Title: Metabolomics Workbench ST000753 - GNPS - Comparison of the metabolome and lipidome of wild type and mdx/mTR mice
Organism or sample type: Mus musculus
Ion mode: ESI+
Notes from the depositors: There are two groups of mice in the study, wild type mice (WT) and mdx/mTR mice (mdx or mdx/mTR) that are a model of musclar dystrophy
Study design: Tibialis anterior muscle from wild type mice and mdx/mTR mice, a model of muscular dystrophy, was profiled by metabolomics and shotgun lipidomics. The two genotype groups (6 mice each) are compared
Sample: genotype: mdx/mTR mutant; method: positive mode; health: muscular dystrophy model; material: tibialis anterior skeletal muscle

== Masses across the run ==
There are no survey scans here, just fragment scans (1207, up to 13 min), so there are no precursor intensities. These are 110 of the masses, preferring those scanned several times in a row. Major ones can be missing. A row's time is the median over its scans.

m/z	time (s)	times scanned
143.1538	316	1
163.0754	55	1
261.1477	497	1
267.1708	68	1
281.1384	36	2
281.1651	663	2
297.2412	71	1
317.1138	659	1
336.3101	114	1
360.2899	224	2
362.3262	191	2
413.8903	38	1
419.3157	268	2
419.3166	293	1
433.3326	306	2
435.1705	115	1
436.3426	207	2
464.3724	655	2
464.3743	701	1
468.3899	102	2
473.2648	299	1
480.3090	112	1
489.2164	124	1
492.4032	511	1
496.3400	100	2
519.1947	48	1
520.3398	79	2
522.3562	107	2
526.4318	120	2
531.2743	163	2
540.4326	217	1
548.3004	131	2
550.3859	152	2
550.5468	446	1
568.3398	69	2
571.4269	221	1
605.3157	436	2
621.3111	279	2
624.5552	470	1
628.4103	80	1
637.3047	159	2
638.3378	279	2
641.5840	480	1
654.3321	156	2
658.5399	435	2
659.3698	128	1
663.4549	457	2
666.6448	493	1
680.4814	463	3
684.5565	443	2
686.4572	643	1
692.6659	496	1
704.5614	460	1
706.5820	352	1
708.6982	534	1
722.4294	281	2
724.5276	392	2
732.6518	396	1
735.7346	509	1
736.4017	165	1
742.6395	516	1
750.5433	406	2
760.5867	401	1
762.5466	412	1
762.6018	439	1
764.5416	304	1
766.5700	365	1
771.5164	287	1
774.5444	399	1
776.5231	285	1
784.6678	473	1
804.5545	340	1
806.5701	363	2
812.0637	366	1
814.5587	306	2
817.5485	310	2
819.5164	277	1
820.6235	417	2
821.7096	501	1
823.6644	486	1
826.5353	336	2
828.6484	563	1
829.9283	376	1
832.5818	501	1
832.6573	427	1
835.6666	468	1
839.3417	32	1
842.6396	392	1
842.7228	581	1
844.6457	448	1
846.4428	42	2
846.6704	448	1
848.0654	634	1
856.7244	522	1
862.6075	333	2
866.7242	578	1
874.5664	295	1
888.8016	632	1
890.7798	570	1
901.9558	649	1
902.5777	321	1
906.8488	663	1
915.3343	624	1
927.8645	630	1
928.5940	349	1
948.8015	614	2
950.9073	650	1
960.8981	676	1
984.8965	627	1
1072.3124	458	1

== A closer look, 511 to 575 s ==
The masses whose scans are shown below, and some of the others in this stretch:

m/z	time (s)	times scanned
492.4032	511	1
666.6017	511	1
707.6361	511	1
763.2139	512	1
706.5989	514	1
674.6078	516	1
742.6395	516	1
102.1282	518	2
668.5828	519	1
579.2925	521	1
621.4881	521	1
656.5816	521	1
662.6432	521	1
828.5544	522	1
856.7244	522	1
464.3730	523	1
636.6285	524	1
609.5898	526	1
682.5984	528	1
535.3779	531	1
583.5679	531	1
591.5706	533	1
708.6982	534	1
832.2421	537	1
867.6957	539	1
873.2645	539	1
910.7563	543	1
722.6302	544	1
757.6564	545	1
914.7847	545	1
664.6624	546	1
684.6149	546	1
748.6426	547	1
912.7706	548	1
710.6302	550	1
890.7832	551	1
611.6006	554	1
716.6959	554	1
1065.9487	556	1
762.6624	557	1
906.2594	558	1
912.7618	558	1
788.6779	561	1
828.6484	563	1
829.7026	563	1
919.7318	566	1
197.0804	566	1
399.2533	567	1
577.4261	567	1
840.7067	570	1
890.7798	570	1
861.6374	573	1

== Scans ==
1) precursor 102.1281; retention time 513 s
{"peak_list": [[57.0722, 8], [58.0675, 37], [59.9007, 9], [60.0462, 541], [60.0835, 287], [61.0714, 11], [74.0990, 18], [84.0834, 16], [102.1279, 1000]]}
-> Best ion formula, uncertain: C6H16N+.

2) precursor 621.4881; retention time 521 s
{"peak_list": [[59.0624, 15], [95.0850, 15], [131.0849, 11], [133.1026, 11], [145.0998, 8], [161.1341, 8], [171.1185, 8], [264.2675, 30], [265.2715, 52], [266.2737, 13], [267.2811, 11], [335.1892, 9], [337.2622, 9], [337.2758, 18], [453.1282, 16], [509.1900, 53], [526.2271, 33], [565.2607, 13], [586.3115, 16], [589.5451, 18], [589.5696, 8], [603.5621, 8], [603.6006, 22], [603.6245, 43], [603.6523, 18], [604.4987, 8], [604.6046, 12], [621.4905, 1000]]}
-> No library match. Formula: undetermined. Fragments with one fitting formula: 131.0849 C10H11+, 95.0850 C7H11+.

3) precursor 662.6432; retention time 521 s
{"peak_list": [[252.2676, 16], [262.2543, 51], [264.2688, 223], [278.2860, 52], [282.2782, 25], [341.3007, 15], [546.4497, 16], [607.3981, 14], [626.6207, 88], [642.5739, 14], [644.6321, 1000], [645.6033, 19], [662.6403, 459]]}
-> A weak lead: Cer 43:2;O2, C43H83NO3, [M+H]+.
Peaks: m/z 662.6403 C43H84NO3+ precursor | m/z 644.6321 C43H82NO2+ | m/z 626.6207 C43H80NO+ | m/z 264.2688 C18H34N+ | m/z 262.2543 C18H32N+

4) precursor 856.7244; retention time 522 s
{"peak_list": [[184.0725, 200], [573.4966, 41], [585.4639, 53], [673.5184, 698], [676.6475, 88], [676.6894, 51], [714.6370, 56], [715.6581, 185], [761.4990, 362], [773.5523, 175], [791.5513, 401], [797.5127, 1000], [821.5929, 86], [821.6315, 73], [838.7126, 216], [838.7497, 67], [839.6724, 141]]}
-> The ion is C50H98NO9+. This scan alone may not settle the call.

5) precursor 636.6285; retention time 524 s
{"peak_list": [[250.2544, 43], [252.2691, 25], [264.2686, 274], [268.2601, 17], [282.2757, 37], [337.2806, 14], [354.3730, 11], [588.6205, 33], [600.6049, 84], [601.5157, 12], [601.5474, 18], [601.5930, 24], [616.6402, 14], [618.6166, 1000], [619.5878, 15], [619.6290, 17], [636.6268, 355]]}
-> A weak lead: Cer 41:1;O2, C41H81NO3, [M+H]+.
Peaks: m/z 636.6268 C41H82NO3+ precursor | m/z 618.6166 C41H80NO2+ | m/z 600.6049 C41H78NO+ | m/z 264.2686 C18H34N+

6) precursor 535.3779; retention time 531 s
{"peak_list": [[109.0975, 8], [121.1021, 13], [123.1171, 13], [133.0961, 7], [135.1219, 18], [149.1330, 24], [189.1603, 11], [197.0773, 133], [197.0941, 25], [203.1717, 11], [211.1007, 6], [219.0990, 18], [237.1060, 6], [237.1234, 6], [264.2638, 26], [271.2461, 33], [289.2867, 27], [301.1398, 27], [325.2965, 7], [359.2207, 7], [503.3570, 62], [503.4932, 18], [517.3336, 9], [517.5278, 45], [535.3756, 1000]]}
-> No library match. Formula: undetermined. Fragments with one fitting formula: 149.1330 C11H17+, 133.0961 C5H13N2O2+, 123.1171 C9H15+, 121.1021 C9H13+.

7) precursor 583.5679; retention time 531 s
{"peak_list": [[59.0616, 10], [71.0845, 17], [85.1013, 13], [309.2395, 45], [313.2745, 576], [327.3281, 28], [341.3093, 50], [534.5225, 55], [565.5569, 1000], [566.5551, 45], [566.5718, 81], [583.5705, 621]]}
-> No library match. Tentative formulas, best first: C37H75O4+, score 0.93. If right, neutral C37H74O4, [M+H]+. If C37H75O4+: assigned product ions: 565.5569 C37H73O3+, 313.2745 C19H37O3+. Losses from the precursor: H2O to 565.5569.

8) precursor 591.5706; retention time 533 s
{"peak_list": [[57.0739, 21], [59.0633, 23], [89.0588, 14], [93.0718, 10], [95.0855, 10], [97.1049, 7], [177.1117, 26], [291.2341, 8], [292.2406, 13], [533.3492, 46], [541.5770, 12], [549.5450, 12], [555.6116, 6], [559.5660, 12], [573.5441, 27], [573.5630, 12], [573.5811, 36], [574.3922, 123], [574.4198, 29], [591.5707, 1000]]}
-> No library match. Formula: undetermined. Fragments with one fitting formula: 95.0855 C7H11+, 89.0588 C4H9O2+.

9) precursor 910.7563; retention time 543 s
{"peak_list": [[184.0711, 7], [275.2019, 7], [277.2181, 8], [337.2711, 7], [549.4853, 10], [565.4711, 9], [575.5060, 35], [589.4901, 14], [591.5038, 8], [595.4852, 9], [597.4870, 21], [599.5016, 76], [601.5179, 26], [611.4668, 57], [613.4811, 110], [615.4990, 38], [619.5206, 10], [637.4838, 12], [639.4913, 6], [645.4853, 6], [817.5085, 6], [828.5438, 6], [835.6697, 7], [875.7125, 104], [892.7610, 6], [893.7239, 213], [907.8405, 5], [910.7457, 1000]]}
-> Ion C57H100NO7+, likely [M+NH4]+ of C57H96O7; structure open. Likely class: Glycerolipids.
Peaks: m/z 910.7457 C57H100NO7+ precursor | m/z 893.7239 C57H97O7+ | m/z 875.7125 C57H95O6+ | m/z 637.4838 C41H65O5+ | m/z 615.4990 C39H67O5+ | m/z 613.4811 C39H65O5+ | m/z 611.4668 C39H63O5+ | m/z 601.5179 C39H69O4+ | m/z 599.5016 C39H67O4+ | m/z 597.4870 C39H65O4+ | m/z 549.4853 C35H65O4+

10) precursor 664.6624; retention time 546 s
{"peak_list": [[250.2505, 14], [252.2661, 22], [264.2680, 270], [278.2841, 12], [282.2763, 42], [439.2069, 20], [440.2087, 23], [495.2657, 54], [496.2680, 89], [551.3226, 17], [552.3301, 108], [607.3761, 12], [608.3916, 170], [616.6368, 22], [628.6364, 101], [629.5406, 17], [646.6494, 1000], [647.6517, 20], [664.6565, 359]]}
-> Ion C43H86NO3+, likely [M+H]+ of C43H85NO3; structure open. Likely class: Sphingolipids. This scan alone may not settle the call.
Peaks: m/z 664.6565 C43H86NO3+ precursor | m/z 646.6494 C43H84NO2+ | m/z 628.6364 C43H82NO+ | m/z 264.2680 C18H34N+

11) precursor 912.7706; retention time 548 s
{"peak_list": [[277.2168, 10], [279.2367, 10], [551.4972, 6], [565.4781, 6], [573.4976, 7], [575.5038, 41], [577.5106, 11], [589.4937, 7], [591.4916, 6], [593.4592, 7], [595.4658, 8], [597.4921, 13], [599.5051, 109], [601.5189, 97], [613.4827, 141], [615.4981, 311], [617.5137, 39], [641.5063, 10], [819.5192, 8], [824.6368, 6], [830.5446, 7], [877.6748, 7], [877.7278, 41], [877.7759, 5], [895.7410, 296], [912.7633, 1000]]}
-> Best ion formula, uncertain: C57H102NO7+.
Peaks: m/z 912.7633 C57H102NO7+ precursor | m/z 895.7410 C57H99O7+ | m/z 877.7278 C57H97O6+ | m/z 617.5137 C39H69O5+ | m/z 615.4981 C39H67O5+ | m/z 613.4827 C39H65O5+ | m/z 601.5189 C39H69O4+ | m/z 599.5051 C39H67O4+ | m/z 575.5038 C37H67O4+

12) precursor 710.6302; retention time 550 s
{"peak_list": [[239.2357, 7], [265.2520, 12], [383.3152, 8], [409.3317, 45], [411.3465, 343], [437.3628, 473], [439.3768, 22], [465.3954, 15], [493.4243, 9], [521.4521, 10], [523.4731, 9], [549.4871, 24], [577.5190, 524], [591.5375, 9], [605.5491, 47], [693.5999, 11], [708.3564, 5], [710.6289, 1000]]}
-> [M+NH4]+ of TG 40:1, C43H80O6 (rule-based lipid annotation). Only the total of carbons and double bonds is known.
Peaks: m/z 710.6289 C43H84NO6+ precursor | m/z 605.5491 C39H73O4+ | m/z 577.5190 C37H69O4+ | m/z 549.4871 C35H65O4+ | m/z 439.3768 C27H51O4+ | m/z 437.3628 C27H49O4+ | m/z 411.3465 C25H47O4+ | m/z 409.3317 C25H45O4+

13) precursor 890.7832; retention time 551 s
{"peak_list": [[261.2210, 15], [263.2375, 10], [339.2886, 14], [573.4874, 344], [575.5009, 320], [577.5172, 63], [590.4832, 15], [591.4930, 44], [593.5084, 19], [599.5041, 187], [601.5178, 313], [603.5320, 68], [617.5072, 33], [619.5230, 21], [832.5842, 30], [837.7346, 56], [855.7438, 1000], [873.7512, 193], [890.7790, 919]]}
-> Best ion formula, uncertain: C55H104NO7+.
Peaks: m/z 890.7790 C55H104NO7+ precursor | m/z 873.7512 C55H101O7+ | m/z 855.7438 C55H99O6+ | m/z 837.7346 C55H97O5+ | m/z 603.5320 C39H71O4+ | m/z 601.5178 C39H69O4+ | m/z 577.5172 C37H69O4+ | m/z 575.5009 C37H67O4+ | m/z 573.4874 C37H65O4+

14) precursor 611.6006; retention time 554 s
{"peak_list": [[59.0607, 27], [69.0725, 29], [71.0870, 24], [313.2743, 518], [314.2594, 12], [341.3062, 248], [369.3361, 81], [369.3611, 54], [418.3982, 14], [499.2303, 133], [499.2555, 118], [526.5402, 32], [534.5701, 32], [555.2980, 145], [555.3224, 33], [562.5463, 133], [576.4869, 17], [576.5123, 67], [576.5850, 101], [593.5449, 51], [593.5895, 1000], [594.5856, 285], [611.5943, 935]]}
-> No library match. Tentative formulas, best first: C39H79O4+, score 0.79. If right, neutral C39H78O4, [M+H]+. If C39H79O4+: peaks explained: 593.5895 C39H77O3+, 369.3361 C23H45O3+, 341.3062 C21H41O3+, 313.2743 C19H37O3+. Losses from the precursor: H2O to 593.5895.

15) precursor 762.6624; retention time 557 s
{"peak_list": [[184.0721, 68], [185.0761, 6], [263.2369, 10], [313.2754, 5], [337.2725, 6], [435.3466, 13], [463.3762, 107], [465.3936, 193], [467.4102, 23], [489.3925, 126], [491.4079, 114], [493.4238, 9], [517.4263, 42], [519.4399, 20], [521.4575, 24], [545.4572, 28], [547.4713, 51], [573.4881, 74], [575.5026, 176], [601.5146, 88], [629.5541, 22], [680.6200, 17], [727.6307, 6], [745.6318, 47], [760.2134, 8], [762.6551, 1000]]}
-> [M+NH4]+ of TG 44:3, C47H84O6 (rule-based lipid annotation). Only the total of carbons and double bonds is known.
Peaks: m/z 762.6551 C47H88NO6+ precursor | m/z 745.6318 C47H85O6+ | m/z 680.6200 C42H82NO5+ | m/z 629.5541 C44H71NO+• | m/z 575.5026 C37H67O4+ | m/z 573.4881 C37H65O4+ | m/z 547.4713 C35H63O4+ | m/z 545.4572 C35H61O4+ | m/z 521.4575 C33H61O4+ | m/z 519.4399 C33H59O4+ | m/z 517.4263 C33H57O4+ | m/z 493.4238 C31H57O4+ | m/z 491.4079 C31H55O4+ | m/z 489.3925 C31H53O4+ | m/z 467.4102 C29H55O4+ | m/z 465.3936 C29H53O4+ | m/z 463.3762 C29H51O4+ | m/z 435.3466 C27H47O4+ | m/z 263.2369 C18H31O+

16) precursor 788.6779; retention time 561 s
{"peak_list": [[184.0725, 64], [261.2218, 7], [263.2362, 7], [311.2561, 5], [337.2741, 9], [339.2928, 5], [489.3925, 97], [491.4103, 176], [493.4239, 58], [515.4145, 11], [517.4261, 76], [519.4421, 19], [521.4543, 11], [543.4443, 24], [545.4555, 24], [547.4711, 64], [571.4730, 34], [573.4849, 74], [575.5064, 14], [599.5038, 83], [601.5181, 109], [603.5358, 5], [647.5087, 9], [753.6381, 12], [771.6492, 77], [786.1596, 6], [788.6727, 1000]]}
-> triacylglycerol; TG 46:4; C49H86O6; [M+NH4]+.
Peaks: m/z 788.6727 C49H90NO6+ precursor | m/z 771.6492 C49H87O6+ | m/z 753.6381 C49H85O5+ | m/z 601.5181 C39H69O4+ | m/z 599.5038 C39H67O4+ | m/z 575.5064 C37H67O4+ | m/z 573.4849 C37H65O4+ | m/z 571.4730 C37H63O4+ | m/z 547.4711 C35H63O4+ | m/z 545.4555 C35H61O4+ | m/z 521.4543 C33H61O4+ | m/z 519.4421 C33H59O4+ | m/z 517.4261 C33H57O4+ | m/z 493.4239 C31H57O4+ | m/z 491.4103 C31H55O4+ | m/z 489.3925 C31H53O4+ | m/z 337.2741 C21H37O3+ | m/z 261.2218 C18H29O+

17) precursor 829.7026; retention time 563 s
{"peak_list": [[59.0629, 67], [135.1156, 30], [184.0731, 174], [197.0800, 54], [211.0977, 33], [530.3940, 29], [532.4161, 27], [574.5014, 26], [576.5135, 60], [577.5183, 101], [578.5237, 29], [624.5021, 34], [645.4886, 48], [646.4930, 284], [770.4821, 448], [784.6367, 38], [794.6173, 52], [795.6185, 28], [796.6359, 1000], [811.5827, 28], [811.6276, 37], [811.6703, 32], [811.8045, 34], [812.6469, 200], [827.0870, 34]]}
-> The ion is C51H93N2O6+. Another ion of the same compound would help confirm this.

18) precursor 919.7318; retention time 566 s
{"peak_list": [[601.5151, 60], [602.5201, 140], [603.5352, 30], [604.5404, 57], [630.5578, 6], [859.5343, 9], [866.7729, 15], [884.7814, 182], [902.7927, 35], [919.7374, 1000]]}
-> Best ion formula, uncertain: C57H100NaO7+. Another ion of the same compound would help confirm this.

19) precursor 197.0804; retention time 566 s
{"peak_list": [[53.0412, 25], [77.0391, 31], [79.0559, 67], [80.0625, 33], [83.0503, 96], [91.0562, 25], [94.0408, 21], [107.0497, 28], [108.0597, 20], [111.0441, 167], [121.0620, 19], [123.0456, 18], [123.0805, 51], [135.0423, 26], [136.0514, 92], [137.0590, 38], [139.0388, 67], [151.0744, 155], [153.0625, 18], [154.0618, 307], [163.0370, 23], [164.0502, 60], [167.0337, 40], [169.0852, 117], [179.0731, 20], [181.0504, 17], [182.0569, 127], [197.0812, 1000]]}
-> The ion is C10H13O4+.
Peaks: m/z 197.0812 C10H13O4+ precursor | m/z 182.0569 C9H10O4+• | m/z 181.0504 C9H9O4+ | m/z 169.0852 C9H13O3+ | m/z 167.0337 C8H7O4+ | m/z 154.0618 C8H10O3+• | m/z 151.0744 C9H11O2+ | m/z 139.0388 C7H7O3+ | m/z 137.0590 C8H9O2+ | m/z 136.0514 C8H8O2+• | m/z 123.0805 C8H11O+ | m/z 111.0441 C6H7O2+ | m/z 107.0497 C7H7O+ | m/z 77.0391 C6H5+

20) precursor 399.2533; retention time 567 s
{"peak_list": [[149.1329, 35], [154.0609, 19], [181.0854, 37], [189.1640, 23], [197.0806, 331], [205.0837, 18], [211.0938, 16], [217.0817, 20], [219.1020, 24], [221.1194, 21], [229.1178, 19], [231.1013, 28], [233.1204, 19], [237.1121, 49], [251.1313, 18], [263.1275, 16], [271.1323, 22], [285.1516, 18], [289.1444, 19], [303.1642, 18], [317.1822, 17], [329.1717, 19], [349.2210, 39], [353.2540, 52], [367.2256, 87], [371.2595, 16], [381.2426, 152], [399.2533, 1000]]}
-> The ion is C25H35O4+.
Peaks: m/z 399.2533 C25H35O4+ precursor | m/z 381.2426 C25H33O3+ | m/z 371.2595 C24H35O3+ | m/z 367.2256 C24H31O3+ | m/z 289.1444 C17H21O4+ | m/z 271.1323 C17H19O3+ | m/z 263.1275 C15H19O4+ | m/z 237.1121 C13H17O4+ | m/z 231.1013 C14H15O3+ | m/z 219.1020 C13H15O3+ | m/z 197.0806 C10H13O4+ | m/z 189.1640 C14H21+ | m/z 181.0854 C10H13O3+ | m/z 149.1329 C11H17+
Possible structures for C25H34O4 [M+H]+ (probability): COC1=C(OC)C(=O)C(CCCCCCCCCCc2ccccc2)=C(C)C1=O 0.47 | none of these 0.53

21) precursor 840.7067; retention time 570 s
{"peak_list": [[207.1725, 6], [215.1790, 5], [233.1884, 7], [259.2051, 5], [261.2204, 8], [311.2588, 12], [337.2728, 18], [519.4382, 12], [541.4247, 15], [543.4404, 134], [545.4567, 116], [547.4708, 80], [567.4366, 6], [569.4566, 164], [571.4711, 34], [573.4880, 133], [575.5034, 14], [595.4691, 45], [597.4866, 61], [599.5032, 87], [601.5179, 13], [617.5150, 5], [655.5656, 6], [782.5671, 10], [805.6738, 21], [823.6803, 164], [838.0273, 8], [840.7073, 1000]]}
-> Lipid: TG 50:6 (C53H90O6, [M+NH4]+).
Peaks: m/z 840.7073 C53H94NO6+ precursor | m/z 823.6803 C53H91O6+ | m/z 805.6738 C53H89O5+ | m/z 601.5179 C39H69O4+ | m/z 599.5032 C39H67O4+ | m/z 597.4866 C39H65O4+ | m/z 595.4691 C39H63O4+ | m/z 575.5034 C37H67O4+ | m/z 573.4880 C37H65O4+ | m/z 571.4711 C37H63O4+ | m/z 569.4566 C37H61O4+ | m/z 547.4708 C35H63O4+ | m/z 545.4567 C35H61O4+ | m/z 543.4404 C35H59O4+ | m/z 541.4247 C35H57O4+ | m/z 519.4382 C33H59O4+ | m/z 337.2728 C21H37O3+ | m/z 311.2588 C19H35O3+ | m/z 261.2204 C18H29O+

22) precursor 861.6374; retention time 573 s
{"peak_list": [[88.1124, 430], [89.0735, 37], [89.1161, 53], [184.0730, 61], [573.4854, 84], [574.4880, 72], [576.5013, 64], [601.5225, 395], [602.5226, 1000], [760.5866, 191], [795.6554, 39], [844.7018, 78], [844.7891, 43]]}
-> Comes out with scan 21, and the two masses fit one molecule, C53H90O6, as [M+NH4]+ there and [M+K]+ here. That would make the ion C53H90KO6+.
Peaks: m/z 760.5866 C52H81KO+• | m/z 602.5226 C39H70O4+• | m/z 573.4854 C37H65O4+

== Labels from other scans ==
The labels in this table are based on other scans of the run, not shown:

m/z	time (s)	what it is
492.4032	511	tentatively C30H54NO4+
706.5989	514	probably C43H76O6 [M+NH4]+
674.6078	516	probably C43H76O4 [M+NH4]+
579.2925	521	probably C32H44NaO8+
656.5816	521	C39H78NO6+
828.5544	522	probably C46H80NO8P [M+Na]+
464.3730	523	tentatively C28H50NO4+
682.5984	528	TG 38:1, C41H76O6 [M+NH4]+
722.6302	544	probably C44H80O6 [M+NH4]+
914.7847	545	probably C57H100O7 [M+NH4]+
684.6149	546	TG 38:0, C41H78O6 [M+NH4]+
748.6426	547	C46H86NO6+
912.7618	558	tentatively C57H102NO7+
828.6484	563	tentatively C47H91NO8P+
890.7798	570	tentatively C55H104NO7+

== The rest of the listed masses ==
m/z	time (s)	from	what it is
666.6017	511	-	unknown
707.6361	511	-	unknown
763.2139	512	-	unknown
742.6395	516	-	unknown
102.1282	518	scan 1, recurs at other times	tentatively C6H16N+ (perhaps background, or a peak's tail)
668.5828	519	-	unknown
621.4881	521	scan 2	unknown
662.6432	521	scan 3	tentatively Cer 43:2;O2, C43H83NO3 [M+H]+
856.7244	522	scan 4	probably C50H98NO9+
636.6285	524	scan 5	tentatively Cer 41:1;O2, C41H81NO3 [M+H]+
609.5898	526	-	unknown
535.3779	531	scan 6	unknown
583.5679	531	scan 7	unknown
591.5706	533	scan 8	unknown
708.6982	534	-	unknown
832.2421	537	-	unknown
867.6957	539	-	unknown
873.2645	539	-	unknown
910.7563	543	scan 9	probably C57H96O7 [M+NH4]+
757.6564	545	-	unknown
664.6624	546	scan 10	probably C43H85NO3 [M+H]+
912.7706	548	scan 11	tentatively C57H102NO7+
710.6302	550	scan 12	TG 40:1, C43H80O6 [M+NH4]+
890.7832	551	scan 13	tentatively C55H104NO7+
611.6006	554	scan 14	unknown
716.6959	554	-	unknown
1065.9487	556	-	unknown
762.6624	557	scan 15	TG 44:3, C47H84O6 [M+NH4]+
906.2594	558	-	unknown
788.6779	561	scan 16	TG 46:4, C49H86O6 [M+NH4]+
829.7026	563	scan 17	probably C51H93N2O6+
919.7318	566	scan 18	tentatively C57H100NaO7+
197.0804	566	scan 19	C10H13O4+
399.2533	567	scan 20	C25H35O4+
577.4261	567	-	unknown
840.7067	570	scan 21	TG 50:6, C53H90O6 [M+NH4]+
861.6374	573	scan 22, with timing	probably [M+K]+ of the molecule that gives 840.7067 (TG 50:6)

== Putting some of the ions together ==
- At 570 s, 2 masses probably come from one molecule, TG 50:6 (C53H90O6): 840.7067 [M+NH4]+ and 861.6374 [M+K]+.